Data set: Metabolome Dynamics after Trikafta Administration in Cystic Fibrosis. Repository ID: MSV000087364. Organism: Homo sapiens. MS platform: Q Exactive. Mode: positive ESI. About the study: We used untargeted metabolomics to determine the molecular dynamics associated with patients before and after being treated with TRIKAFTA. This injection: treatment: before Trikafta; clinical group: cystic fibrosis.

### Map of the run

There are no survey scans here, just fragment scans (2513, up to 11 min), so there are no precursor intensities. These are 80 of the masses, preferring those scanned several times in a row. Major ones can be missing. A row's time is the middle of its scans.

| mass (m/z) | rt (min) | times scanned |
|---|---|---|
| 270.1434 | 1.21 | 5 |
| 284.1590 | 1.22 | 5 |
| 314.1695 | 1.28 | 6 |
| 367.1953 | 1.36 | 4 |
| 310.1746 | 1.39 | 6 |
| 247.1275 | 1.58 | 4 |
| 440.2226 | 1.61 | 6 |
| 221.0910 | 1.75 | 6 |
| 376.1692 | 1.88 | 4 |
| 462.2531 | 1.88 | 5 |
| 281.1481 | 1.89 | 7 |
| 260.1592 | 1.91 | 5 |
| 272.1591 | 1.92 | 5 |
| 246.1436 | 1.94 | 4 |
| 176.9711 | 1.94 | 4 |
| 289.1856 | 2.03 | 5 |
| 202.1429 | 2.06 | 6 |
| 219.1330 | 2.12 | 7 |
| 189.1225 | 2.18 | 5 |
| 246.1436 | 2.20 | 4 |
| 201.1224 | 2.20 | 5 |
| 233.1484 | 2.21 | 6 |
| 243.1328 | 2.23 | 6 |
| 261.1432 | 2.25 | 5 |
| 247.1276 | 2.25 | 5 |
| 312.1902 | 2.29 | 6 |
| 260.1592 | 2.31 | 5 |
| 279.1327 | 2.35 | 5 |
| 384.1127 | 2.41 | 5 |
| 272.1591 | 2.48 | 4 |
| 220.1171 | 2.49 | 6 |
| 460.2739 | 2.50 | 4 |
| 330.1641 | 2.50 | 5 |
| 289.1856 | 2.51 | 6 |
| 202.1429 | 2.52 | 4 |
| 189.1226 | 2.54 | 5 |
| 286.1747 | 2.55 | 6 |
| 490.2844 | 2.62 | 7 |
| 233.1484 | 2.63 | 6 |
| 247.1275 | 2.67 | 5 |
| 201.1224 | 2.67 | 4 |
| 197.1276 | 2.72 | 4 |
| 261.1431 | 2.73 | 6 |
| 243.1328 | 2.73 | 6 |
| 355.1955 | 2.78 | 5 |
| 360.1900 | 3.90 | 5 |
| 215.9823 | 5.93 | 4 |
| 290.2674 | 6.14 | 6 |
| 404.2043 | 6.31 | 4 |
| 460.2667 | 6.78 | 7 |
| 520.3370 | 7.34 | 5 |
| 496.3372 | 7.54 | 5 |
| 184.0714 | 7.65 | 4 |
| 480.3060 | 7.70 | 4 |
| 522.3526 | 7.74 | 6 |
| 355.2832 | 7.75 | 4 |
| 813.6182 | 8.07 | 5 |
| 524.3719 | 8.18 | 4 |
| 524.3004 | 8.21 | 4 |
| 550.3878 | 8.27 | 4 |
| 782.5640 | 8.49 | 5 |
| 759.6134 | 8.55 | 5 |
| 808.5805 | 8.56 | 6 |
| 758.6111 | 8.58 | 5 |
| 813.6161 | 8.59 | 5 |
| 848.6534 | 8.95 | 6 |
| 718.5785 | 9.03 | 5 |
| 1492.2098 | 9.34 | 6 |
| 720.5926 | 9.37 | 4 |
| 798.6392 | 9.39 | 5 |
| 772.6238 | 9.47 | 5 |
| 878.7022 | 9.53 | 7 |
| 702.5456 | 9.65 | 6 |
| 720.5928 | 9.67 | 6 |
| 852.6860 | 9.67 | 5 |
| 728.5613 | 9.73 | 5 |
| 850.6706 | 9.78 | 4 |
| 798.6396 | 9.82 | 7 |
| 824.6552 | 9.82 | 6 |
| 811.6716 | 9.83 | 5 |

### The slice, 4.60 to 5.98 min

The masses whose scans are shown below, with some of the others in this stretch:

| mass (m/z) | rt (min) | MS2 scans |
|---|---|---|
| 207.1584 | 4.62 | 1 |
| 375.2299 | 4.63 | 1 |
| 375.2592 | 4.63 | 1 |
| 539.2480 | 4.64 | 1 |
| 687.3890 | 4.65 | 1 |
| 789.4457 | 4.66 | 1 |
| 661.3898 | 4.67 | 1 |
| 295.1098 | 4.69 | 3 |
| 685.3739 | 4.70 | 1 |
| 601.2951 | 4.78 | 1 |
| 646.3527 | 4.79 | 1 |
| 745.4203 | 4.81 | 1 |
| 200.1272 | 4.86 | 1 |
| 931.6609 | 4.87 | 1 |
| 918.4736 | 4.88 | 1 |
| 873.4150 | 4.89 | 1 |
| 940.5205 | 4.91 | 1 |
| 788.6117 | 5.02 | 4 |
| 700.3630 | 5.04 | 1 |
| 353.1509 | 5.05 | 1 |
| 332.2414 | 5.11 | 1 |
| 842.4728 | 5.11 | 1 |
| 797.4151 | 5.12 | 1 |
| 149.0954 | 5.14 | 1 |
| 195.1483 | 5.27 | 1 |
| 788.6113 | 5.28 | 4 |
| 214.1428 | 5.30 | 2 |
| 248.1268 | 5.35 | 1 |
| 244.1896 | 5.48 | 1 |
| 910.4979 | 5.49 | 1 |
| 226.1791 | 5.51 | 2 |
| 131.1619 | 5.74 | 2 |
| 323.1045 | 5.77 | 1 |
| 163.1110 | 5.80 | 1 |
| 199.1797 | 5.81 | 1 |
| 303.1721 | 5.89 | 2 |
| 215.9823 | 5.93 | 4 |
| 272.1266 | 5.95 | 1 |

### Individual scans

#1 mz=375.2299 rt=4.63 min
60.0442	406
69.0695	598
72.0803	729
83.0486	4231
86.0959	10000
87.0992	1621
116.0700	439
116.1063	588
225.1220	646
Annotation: Best ion formula, uncertain: C17H32N3O6+. The selected precursor is its M+1 isotope peak. Confidence 0.57.

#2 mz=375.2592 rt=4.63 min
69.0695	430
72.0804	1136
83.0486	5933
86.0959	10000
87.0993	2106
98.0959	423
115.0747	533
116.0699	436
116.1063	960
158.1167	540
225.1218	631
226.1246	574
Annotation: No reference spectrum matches. Formula: undetermined. Small ions: 158.1167 C8H16NO2+, 86.0959 C5H12N+, 72.0804 C4H10N+. Possible markers: 86.0959 (leucine or isoleucine immonium).

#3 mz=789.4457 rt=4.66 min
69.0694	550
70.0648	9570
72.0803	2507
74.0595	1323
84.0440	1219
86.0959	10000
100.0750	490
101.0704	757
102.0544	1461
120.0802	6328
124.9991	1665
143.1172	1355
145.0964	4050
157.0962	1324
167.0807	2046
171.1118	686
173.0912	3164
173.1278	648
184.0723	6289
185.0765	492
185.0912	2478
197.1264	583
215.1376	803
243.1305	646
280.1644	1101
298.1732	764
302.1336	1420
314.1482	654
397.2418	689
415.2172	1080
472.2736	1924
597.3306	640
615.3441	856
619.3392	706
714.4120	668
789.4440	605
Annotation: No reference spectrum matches. Formula: undetermined. Small ions: 173.0912 C7H13N2O3+, 145.0964 C6H13N2O2+, 143.1172 C7H15N2O+, 120.0802 C8H10N+, 102.0544 C4H8NO2+, 101.0704 C4H9N2O+, 86.0959 C5H12N+, 84.0440 C4H6NO+, 74.0595 C3H8NO+, 72.0803 C4H10N+, 70.0648 C4H8N+, 69.0694 C5H9+. Possible markers: 120.0802 (phenylalanine immonium), 70.0648 (proline immonium).

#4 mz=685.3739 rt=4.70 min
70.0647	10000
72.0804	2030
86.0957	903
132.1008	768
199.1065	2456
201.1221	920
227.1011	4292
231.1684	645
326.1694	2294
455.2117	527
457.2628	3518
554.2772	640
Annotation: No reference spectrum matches. Formula: undetermined. Small ions: 86.0957 C5H12N+, 72.0804 C4H10N+, 70.0647 C4H8N+. Possible markers: 70.0647 (proline immonium).

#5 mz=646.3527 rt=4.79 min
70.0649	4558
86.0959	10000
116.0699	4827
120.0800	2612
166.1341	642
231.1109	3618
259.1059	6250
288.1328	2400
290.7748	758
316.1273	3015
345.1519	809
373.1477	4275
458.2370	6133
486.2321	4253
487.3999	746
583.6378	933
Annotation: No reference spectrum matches. Formula: undetermined. Small ions: 120.0800 C8H10N+, 116.0699 C5H10NO2+, 86.0959 C5H12N+, 70.0649 C4H8N+. Possible markers: 120.0800 (phenylalanine immonium), 86.0959 (leucine or isoleucine immonium), 70.0649 (proline immonium).

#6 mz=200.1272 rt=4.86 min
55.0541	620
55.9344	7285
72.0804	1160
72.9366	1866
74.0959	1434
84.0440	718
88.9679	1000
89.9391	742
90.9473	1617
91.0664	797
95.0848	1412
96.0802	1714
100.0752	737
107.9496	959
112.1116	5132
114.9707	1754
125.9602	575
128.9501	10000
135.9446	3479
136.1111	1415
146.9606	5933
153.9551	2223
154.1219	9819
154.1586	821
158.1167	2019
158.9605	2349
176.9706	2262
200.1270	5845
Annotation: Ion formula C10H18NO3+; adduct and structure open. This scan alone may not settle the call. Some main peaks are unassigned, so the spectrum may be mixed.

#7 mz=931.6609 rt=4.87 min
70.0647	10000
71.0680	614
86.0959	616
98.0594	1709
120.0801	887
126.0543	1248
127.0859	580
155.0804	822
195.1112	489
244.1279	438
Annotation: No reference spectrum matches. Formula: undetermined. Small ions: 127.0859 C6H11N2O+, 120.0801 C8H10N+, 86.0959 C5H12N+, 70.0647 C4H8N+. Possible markers: 70.0647 (proline immonium).

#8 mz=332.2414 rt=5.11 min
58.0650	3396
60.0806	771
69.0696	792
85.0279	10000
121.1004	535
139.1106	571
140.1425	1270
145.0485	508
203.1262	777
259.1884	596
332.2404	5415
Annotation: Level 3: CAR 10:0;O | C17H33NO5 | [M+H]+.
Fragment ions: 58.0650 C3H8N+; 60.0806 C3H10N+; 69.0696 C5H9+; 85.0279 C4H5O2+; 121.1004 C9H13+; 139.1106 C9H15O+; 140.1425 C9H18N+; 145.0485 C6H9O4+; 203.1262 C10H19O4+; 259.1884 C14H27O4+; 332.2404 C17H34NO5+ precursor

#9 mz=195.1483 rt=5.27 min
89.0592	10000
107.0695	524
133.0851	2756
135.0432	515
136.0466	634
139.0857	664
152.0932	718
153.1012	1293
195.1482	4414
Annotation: Best ion formula, uncertain: C11H19N2O+. This ion alone may not settle the call. Some main peaks are unassigned, so the spectrum may be mixed.

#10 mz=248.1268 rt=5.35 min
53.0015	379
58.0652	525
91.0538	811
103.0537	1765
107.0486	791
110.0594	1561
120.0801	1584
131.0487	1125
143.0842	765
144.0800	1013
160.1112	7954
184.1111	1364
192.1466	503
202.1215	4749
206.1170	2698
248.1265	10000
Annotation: Ion C14H18NO3+, likely [M+H]+ of C14H17NO3; structure open. Confidence 0.98. Class: Carboxylic acids and derivatives.
Chance of each structure for C14H17NO3 [M+H]+: 2-(4-oxopent-2-en-2-ylamino)-3-phenylpropanoic acid, CC(=O)C=C(C)NC(Cc1ccccc1)C(=O)O 0.44; something else 0.56
Fragment ions: 53.0015 C3HO+; 58.0652 C3H8N+; 91.0538 C7H7+; 103.0537 C8H7+; 107.0486 C7H7O+; 110.0594 C6H8NO+; 120.0801 C8H10N+; 131.0487 C9H7O+; 143.0842 C11H11+; 144.0800 C10H10N+; 160.1112 C11H14N+; 184.1111 C13H14N+; 202.1215 C13H16NO+; 206.1170 C12H16NO2+; 248.1265 C14H18NO3+ precursor

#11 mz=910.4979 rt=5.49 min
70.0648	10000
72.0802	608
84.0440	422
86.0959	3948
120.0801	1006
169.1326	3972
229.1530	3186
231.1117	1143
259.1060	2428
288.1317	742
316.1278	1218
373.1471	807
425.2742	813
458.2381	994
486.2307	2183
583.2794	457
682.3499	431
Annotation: Ion C45H68N9O11+, likely [M+H]+ of C45H67N9O11; structure open. Confidence 0.92. Class: Polypeptides.
Fragment ions: 70.0648 C4H8N+; 72.0802 C4H10N+; 84.0440 C4H6NO+; 86.0959 C5H12N+; 120.0801 C8H10N+; 169.1326 C9H17N2O+; 229.1530 C11H21N2O3+; 231.1117 C13H15N2O2+; 259.1060 C14H15N2O3+; 288.1317 C15H18N3O3+

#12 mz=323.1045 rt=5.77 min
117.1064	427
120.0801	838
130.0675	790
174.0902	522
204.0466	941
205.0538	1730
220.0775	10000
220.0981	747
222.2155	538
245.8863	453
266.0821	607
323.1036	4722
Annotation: Ion C15H19N2O4S+, likely [M+H]+ of C15H18N2O4S; structure open. Confidence 0.74. Class: Carboxylic acids and derivatives.
Fragment ions: 120.0801 C8H10N+; 130.0675 C6H12NS+; 174.0902 C11H12NO+; 204.0466 C11H10NOS+; 205.0538 C11H11NOS+•; 220.0775 C12H14NOS+; 266.0821 C13H16NO3S+; 323.1036 C15H19N2O4S+ precursor

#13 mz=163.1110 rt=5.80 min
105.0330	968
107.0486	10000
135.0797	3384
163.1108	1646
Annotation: Ion formula C11H15O+; adduct and structure open. Confidence 1.00.
Fragment ions: 105.0330 C7H5O+; 107.0486 C7H7O+; 135.0797 C9H11O+; 163.1108 C11H15O+ precursor

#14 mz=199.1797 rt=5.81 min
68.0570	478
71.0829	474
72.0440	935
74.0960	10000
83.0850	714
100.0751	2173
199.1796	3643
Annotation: Ion C11H23N2O+, likely [M+H]+ of C11H22N2O; structure open. Confidence 0.96. Class: Organic carbonic acids and derivatives.
Chance of each structure for C11H22N2O [M+H]+: 3-cyclohexyl-1,1-diethylurea, CCN(CC)C(=O)NC1CCCCC1 0.20; something else 0.80
Fragment ions: 72.0440 C3H6NO+; 74.0960 C4H12N+; 83.0850 C6H11+; 100.0751 C5H10NO+; 199.1796 C11H23N2O+ precursor

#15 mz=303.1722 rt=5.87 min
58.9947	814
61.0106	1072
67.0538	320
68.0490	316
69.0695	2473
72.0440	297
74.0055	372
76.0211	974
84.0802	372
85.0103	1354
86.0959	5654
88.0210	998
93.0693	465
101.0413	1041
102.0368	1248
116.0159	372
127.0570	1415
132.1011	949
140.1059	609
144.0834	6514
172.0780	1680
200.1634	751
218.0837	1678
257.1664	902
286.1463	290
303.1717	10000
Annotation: Ion C14H27N2O3S+, likely [M+H]+ of C14H26N2O3S; structure open. Confidence 0.92. Class: Carboxylic acids and derivatives.
Fragment ions: 58.9947 C2H3S+; 61.0106 C2H5S+; 67.0538 C5H7+; 68.0490 C4H6N+; 69.0695 C5H9+; 72.0440 C3H6NO+; 74.0055 C2H4NS+; 76.0211 C2H6NS+; 84.0802 C5H10N+; 85.0103 C4H5S+; 86.0959 C5H12N+; 88.0210 C3H6NS+; 93.0693 C7H9+; 101.0413 C5H9S+; 102.0368 C4H8NS+; 116.0159 C4H6NOS+; 127.0570 C7H11S+; 132.1011 C6H14NO2+; 140.1059 C8H14NO+; 144.0834 C7H14NS+; 172.0780 C8H14NOS+; 200.1634 C11H22NO2+; 218.0837 C9H16NO3S+; 257.1664 C13H25N2OS+; 286.1463 C14H24NO3S+; 303.1717 C14H27N2O3S+ precursor

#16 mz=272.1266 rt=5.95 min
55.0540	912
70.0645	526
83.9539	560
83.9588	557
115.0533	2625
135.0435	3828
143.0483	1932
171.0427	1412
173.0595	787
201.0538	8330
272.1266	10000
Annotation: Tentative: Piperyline (C16H17NO3, [M+H]+), O=C(C=CC=Cc1ccc2c(c1)OCO2)N1CCCC1, or a close isomer. Compound class: Organoheterocyclic compounds / Benzodioxoles.
Fragment ions: 115.0533 C9H7+; 135.0435 C8H7O2+; 143.0483 C10H7O+; 171.0427 C11H7O2+; 173.0595 C11H9O2+; 201.0538 C12H9O3+; 272.1266 C16H18NO3+ precursor

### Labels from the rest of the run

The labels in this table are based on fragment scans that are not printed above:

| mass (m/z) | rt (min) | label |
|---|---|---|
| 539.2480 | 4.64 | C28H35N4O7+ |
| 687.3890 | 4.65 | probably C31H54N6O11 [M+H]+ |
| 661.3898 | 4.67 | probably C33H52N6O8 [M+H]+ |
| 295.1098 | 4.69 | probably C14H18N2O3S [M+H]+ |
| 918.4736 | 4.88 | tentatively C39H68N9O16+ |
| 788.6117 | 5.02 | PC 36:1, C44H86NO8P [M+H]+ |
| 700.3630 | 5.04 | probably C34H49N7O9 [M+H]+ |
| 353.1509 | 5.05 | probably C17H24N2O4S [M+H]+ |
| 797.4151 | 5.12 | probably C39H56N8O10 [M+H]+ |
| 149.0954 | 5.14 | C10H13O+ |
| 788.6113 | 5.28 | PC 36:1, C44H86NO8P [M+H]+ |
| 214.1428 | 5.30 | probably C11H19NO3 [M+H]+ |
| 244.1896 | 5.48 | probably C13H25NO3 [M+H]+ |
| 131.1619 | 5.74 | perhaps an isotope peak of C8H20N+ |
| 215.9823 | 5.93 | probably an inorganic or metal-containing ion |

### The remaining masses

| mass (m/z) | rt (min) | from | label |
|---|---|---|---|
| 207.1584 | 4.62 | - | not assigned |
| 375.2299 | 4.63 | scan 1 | perhaps an isotope peak of C17H32N3O6+ |
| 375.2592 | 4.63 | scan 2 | not assigned |
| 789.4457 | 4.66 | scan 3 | not assigned |
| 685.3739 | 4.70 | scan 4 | not assigned |
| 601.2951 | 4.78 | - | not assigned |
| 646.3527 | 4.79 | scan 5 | not assigned |
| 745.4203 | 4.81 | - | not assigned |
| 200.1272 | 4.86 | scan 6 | probably C10H18NO3+ (the spectrum may be mixed) |
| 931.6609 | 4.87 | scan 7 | not assigned |
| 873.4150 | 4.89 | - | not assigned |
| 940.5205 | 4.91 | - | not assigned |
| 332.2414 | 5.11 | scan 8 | CAR 10:0;O, C17H33NO5 [M+H]+ |
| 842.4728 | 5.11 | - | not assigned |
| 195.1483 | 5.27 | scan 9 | tentatively C11H19N2O+ (the spectrum may be mixed) |
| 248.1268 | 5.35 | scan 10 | probably C14H17NO3 [M+H]+ |
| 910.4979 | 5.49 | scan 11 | probably C45H67N9O11 [M+H]+ |
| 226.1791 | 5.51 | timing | probably [M+H-H2O]+ of the molecule that gives 244.1896 (C13H25NO3) |
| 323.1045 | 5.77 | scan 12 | probably C15H18N2O4S [M+H]+ |
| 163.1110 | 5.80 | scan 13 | C11H15O+ |
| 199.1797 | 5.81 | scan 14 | probably C11H22N2O [M+H]+ |
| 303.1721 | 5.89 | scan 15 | probably C14H26N2O3S [M+H]+ |
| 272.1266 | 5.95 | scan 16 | tentatively Piperyline or an isomer, C16H17NO3 [M+H]+ |

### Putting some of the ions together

- At 5.48 min, 2 masses probably come from one molecule, C13H25NO3: 244.1896 [M+H]+ and 226.1791 [M+H-H2O]+.